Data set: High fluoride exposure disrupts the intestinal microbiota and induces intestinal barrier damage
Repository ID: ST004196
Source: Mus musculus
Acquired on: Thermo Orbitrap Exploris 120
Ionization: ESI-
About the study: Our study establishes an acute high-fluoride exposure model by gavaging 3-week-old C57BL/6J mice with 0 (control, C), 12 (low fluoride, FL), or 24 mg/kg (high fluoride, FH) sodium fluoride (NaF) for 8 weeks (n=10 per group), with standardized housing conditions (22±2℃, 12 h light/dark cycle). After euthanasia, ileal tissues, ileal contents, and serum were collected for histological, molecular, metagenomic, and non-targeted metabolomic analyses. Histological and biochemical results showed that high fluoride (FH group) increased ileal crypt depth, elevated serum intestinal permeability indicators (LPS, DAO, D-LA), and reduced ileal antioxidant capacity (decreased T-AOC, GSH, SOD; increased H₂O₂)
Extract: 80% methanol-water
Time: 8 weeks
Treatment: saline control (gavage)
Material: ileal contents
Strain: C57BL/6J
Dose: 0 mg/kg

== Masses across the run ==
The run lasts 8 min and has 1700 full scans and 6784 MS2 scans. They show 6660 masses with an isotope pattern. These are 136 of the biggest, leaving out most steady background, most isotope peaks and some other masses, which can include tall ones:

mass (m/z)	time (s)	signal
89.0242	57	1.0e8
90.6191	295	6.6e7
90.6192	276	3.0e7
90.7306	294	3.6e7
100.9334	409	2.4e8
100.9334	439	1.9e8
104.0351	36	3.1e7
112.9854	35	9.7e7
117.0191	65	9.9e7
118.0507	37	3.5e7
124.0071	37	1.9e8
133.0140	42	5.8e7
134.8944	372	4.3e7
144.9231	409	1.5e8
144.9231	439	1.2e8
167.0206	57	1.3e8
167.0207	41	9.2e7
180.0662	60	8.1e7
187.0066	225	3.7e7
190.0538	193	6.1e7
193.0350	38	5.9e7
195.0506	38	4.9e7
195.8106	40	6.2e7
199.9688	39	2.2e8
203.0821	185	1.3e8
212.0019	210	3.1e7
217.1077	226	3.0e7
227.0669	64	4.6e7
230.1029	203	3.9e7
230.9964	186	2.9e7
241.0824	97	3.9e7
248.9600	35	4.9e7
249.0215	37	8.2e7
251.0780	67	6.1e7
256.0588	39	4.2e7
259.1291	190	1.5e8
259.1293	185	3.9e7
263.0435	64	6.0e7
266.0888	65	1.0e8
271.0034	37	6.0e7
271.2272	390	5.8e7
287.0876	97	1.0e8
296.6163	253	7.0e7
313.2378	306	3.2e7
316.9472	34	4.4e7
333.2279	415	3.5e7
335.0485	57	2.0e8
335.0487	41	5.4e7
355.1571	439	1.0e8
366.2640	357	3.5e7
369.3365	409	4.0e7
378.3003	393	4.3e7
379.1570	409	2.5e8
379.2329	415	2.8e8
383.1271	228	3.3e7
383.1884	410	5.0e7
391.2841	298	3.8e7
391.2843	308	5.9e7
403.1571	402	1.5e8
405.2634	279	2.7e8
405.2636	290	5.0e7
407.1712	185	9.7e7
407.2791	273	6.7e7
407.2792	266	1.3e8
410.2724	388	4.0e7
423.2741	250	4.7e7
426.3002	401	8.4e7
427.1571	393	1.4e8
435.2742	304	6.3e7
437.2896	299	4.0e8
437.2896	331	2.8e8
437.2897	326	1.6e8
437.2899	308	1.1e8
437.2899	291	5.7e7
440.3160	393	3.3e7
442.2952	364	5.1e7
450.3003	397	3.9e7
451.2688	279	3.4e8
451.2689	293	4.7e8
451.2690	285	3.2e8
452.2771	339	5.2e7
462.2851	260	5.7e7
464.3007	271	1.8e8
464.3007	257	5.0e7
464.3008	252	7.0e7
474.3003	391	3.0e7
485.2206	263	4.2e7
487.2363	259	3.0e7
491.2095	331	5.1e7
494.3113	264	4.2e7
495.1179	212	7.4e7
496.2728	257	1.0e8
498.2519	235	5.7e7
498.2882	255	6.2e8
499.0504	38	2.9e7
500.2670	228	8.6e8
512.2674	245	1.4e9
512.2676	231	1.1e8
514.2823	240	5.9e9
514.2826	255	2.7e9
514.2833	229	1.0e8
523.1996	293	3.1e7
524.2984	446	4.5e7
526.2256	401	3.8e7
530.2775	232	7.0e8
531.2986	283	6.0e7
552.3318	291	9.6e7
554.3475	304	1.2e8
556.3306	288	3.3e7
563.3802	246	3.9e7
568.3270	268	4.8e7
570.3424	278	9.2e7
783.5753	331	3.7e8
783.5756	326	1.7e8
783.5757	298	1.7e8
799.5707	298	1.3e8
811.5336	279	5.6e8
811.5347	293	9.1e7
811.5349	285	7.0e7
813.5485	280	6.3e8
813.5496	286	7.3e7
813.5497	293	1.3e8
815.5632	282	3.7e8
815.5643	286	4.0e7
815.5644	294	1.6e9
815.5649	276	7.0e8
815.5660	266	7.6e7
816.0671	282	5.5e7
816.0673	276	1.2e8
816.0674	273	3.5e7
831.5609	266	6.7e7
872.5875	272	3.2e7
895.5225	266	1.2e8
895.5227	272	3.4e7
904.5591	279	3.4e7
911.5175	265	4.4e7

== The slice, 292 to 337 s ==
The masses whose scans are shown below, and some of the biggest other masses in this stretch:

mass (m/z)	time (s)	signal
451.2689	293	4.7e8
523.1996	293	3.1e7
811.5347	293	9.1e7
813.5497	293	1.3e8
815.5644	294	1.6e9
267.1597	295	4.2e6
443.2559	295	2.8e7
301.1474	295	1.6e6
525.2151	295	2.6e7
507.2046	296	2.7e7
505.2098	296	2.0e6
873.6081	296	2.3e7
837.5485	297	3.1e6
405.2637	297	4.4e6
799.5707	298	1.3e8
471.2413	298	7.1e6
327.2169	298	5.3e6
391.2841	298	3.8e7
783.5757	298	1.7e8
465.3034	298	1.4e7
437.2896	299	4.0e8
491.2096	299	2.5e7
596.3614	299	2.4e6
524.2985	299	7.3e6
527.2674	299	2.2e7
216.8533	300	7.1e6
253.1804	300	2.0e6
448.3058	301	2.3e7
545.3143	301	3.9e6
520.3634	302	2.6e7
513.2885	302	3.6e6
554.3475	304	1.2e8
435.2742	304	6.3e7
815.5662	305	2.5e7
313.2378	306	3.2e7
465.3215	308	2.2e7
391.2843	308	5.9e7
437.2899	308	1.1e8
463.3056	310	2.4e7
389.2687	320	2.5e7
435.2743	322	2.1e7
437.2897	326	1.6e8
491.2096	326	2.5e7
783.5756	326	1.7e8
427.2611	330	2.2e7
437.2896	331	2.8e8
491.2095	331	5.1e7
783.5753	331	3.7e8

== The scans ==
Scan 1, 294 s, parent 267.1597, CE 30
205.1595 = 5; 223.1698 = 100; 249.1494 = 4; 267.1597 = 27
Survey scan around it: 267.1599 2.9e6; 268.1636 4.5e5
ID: Ion C15H23O4-, likely [M-H]- of C15H24O4; structure open. Estimated probability 0.99.
Peak assignments:
267.1597 = C15H23O4- (precursor)
249.1494 = C15H21O3- (H2O lost)
223.1698 = C14H23O2- (CO2 lost)
205.1595 = C14H21O- (CH2O3 lost)

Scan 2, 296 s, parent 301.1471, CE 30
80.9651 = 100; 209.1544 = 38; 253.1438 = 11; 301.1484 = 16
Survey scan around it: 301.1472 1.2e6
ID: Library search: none. Candidate ion formulas, none certain: C15H25O4S- 0.85. The first would be C15H26O4S as [M-H]-. Assuming C15H25O4S-: assigned product ions: 253.1438 C14H21O4-, 209.1544 C13H21O2-, 80.9651 HO3S-. Mass differences fit CH4S to 253.1438.

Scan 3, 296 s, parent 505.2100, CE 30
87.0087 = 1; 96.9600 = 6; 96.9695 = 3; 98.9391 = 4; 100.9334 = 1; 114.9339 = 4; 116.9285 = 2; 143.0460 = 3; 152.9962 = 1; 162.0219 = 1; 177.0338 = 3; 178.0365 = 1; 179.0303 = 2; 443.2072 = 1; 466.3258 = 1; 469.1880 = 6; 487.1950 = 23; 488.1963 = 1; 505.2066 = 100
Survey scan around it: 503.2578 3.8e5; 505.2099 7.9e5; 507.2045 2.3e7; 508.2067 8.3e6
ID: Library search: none. No formula scored well. Mass differences fit 2 H2O to 469.1880.

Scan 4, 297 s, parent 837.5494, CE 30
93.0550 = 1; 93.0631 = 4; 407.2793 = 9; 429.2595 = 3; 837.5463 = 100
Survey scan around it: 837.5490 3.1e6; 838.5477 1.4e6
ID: Composition C48H78NaO10-; not identified further. Another ion of the same compound would help confirm this. Estimated probability 0.96.
Peak assignments:
837.5463 = C48H78NaO10- (precursor)
407.2793 = C24H39O5-
93.0550 = C3H9O3-

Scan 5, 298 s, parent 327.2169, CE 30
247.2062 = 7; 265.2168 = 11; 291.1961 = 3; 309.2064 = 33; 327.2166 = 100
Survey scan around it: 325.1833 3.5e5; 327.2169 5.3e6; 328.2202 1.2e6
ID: Ion C18H31O5-, likely [M-H]- of C18H32O5; structure open. Estimated probability 0.99.
Peak assignments:
327.2166 = C18H31O5- (precursor)
309.2064 = C18H29O4- (H2O lost)
291.1961 = C18H27O3- (2 H2O lost)
265.2168 = C17H29O2- (CH2O3 lost)
247.2062 = C17H27O- (CH4O4 lost)

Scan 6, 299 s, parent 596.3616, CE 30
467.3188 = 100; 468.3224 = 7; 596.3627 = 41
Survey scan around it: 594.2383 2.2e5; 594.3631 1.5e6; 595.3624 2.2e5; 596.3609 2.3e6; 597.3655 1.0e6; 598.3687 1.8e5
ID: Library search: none. Candidate ion formulas, none certain: C32H54NO7S- 0.16. Mass differences fit C5H7NO3 to 467.3188.

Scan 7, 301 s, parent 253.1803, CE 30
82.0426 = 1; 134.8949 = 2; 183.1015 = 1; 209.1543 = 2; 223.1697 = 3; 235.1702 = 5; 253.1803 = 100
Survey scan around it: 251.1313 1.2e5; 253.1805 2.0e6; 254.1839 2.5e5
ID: Ion C15H25O3-, likely [M-H]- of C15H26O3; structure open. Estimated probability 0.98.
Peak assignments:
253.1803 = C15H25O3- (precursor)
235.1702 = C15H23O2- (H2O lost)
223.1697 = C14H23O2- (CH2O lost)
209.1543 = C13H21O2- (C2H4O lost)
183.1015 = C10H15O3- (C5H10 lost)

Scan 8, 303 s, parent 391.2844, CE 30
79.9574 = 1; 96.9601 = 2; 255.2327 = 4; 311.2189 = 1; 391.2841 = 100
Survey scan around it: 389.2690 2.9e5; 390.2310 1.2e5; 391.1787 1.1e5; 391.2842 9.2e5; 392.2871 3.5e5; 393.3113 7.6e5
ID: Ion formula probably C24H39O4-. Estimated probability 0.82.
Peak assignments:
391.2841 = C24H39O4- (precursor)
255.2327 = C16H31O2-

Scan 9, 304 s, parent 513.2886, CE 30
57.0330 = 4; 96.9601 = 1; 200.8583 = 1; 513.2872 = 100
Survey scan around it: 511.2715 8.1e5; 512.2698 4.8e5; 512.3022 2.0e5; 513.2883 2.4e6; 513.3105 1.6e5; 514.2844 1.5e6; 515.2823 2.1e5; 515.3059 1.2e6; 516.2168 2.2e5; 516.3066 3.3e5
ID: Ion formula probably C27H45O7S-.

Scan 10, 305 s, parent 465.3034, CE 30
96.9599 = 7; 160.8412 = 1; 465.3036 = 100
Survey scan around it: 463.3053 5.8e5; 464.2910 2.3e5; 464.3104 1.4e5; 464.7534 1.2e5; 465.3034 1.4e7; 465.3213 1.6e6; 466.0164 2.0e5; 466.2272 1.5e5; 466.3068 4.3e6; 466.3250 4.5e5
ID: Ion C27H45O4S-, likely [M-H]- of C27H46O4S; structure open. Estimated probability 0.78. Class: Steroids and steroid derivatives. A better scan would help confirm this.
Chance of each structure for C27H46O4S [M-H]-:
cholesterol sulfate, CC(C)CCCC(C)C1CCC2C3CC=C4CC(OS(=O)(=O)O)CCC4(C)C3CCC12C: 32%
CC(C)CCCC(C)C1CCC2C3CC=C4C(OS(=O)(=O)O)CCCC4(C)C3CCC12C: 12%
CC(CCC(C)(C)C)C1CCC2C3CC=C4CC(OS(=O)(=O)O)CCC4(C)C3CCC12C: 8%
CC(C)CCCC(C)C1CC2C3CC=C4CC(OS(=O)(=O)O)CCC4(C)C3CCC2(C)C1: 6%
CC(C)CCCC(C)C1CCC2C3CC=C4CCCC(OS(=O)(=O)O)C4(C)C3CCC12C: 4%
none of these: 38%
Peak assignments:
465.3036 = C27H45O4S- (precursor)
96.9599 = HO4S-

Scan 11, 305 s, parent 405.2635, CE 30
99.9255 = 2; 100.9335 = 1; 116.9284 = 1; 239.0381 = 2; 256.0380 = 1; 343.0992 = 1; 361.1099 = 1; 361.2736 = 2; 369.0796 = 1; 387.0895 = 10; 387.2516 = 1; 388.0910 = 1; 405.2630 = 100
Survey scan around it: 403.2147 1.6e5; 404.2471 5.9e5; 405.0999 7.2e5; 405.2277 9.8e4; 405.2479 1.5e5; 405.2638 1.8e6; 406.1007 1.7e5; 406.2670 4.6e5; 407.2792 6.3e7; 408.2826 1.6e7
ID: Ion C24H37O5-, likely [M-H]- of C24H38O5; structure open.

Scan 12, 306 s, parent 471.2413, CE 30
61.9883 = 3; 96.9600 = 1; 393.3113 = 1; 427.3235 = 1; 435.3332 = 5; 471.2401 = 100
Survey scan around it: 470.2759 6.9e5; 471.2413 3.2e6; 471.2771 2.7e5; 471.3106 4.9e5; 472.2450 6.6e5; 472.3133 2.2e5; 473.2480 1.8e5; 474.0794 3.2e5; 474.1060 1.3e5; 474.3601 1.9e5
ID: Composition C24H39O7S-; not identified further. A better scan would help confirm this.

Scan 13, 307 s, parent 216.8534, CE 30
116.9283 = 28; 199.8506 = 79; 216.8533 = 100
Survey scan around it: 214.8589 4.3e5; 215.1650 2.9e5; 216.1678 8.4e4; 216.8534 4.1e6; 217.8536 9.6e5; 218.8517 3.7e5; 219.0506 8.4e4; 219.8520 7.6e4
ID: Likely inorganic or metal-containing ion. Estimated probability 0.80.

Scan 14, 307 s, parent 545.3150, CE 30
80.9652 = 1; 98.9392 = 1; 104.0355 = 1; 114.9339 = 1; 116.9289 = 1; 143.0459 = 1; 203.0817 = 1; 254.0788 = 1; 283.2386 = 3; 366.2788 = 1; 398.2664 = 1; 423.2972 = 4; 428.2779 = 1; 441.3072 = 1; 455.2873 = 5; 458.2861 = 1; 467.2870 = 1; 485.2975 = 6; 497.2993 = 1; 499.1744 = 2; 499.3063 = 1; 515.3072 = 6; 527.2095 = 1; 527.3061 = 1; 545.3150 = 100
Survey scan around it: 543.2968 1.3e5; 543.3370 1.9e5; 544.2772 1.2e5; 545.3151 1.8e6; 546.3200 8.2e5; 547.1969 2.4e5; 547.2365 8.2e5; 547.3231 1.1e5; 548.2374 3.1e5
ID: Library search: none. No formula scored well.

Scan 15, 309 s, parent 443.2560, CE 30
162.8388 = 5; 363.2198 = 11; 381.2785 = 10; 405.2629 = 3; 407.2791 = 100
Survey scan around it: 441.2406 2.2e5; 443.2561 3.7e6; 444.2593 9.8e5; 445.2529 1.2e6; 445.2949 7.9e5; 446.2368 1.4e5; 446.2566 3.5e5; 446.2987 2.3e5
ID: [M+Cl]- of C24H40O5; best candidate, uncertain: cholic acid, CC(CCC(=O)O)C1CCC2C3C(O)CC4CC(O)CCC4(C)C3CC(O)C12C. Estimated probability 0.61. Class: Steroids and steroid derivatives.
Chance of each structure for C24H40O5 [M+Cl]-:
cholic acid, CC(CCC(=O)O)C1CCC2C3C(O)CC4CC(O)CCC4(C)C3CC(O)C12C: 61%
3alpha,11beta,12beta-Trihydroxy-5beta-cholan-24-oic Acid, CC(CCC(=O)O)C1CCC2C3CCC4CC(O)CCC4(C)C3C(O)C(O)C12C: 7%
Muricholic acid, CC(CCC(=O)O)C1CCC2C3C(O)C(O)C4CC(O)CCC4(C)C3CCC12C: 7%
1,3,12-Trihydroxycholan-24-oic acid, CC(CCC(=O)O)C1CCC2C3CCC4CC(O)CC(O)C4(C)C3CC(O)C12C: 5%
CC(CCC(=O)O)C1CCC2C3C(O)CC4CC(O)CCC4(C)C3C(O)CC12C: 4%
none of these: 16%
Peak assignments:
407.2791 = C24H39O5- (HCl lost)

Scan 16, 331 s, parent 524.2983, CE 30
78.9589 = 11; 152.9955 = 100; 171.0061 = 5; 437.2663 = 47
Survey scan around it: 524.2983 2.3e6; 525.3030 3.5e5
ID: C24H48NO9P, seen as [M-H]-: LPS 18:0. Belongs to lysophosphatidylserine.
Peak assignments:
437.2663 = C21H42O7P- (C3H5NO2 lost)
171.0061 = C3H8O6P-
152.9955 = C3H6O5P-
78.9589 = O3P-

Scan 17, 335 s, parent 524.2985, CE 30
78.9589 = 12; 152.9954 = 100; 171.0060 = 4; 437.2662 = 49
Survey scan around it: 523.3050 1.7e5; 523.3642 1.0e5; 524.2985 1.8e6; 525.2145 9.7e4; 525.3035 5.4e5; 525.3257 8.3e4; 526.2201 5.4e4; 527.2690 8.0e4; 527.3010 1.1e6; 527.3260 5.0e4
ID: LPS 18:0, C24H48NO9P, [M-H]- (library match). Compound class: lysophosphatidylserine.
Peak assignments:
437.2662 = C21H42O7P- (C3H5NO2 lost)
171.0060 = C3H8O6P-
152.9954 = C3H6O5P-
78.9589 = O3P-

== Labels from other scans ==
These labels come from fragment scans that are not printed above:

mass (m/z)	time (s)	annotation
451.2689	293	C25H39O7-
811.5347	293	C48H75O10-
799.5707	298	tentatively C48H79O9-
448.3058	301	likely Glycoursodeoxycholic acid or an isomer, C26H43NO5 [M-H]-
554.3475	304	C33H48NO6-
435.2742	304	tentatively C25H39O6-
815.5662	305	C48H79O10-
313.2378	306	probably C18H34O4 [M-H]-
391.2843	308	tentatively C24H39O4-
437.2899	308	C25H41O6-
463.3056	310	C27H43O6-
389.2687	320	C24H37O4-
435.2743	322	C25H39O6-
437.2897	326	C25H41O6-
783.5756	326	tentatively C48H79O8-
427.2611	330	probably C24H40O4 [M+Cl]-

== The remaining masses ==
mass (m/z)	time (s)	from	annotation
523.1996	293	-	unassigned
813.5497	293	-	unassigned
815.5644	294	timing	probably [2M-H]- of the molecule that gives 443.2559 (tentatively cholic acid)
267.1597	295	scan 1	probably C15H24O4 [M-H]-
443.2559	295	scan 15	tentatively cholic acid, C24H40O5 [M+Cl]-
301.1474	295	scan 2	unassigned
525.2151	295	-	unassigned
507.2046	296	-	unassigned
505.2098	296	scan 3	unassigned
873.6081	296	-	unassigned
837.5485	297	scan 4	probably C48H78NaO10-
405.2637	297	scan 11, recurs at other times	probably C24H38O5 [M-H]- (perhaps background, or a peak's tail)
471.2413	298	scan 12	probably C24H39O7S-
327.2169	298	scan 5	probably C18H32O5 [M-H]-
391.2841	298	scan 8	tentatively C24H39O4-, which with 437.2896 and 783.5757 fits [M-H]- of C24H40O4
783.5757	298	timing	probably [2M-H]- of the molecule that gives 391.2841 (tentatively C24H40O4)
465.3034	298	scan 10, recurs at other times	probably C27H46O4S [M-H]- (perhaps background, or a peak's tail)
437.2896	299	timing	probably [M+HCOO]- of the molecule that gives 391.2841 (tentatively C24H40O4)
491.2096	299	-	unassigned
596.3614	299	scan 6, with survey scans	probably an isotope peak of 593.3585
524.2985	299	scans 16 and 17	putatively LPS 18:0, C24H48NO9P [M-H]-
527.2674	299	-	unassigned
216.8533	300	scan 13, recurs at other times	probably an inorganic or metal-containing ion (perhaps background, or a peak's tail)
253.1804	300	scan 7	probably C15H26O3 [M-H]-
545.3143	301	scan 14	unassigned
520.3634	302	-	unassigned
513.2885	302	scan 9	tentatively C27H45O7S-
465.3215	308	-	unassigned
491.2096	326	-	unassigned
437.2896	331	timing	probably [M+HCOO]- of the molecule that gives 427.2611 (C24H40O4)
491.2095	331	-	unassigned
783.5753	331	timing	probably [2M-H]- of the molecule that gives 427.2611 (C24H40O4)

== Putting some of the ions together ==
- At 295 s, 2 masses probably come from one molecule, tentatively cholic acid (C24H40O5): 443.2559 [M+Cl]- and 815.5644 [2M-H]-.
- At 298 s, 3 masses probably come from one molecule, C24H40O4: 391.2841 [M-H]-, 437.2896 [M+HCOO]- and 783.5757 [2M-H]-.
- At 330 s, 3 masses probably come from one molecule, C24H40O4: 427.2611 [M+Cl]-, 437.2896 [M+HCOO]- and 783.5753 [2M-H]-.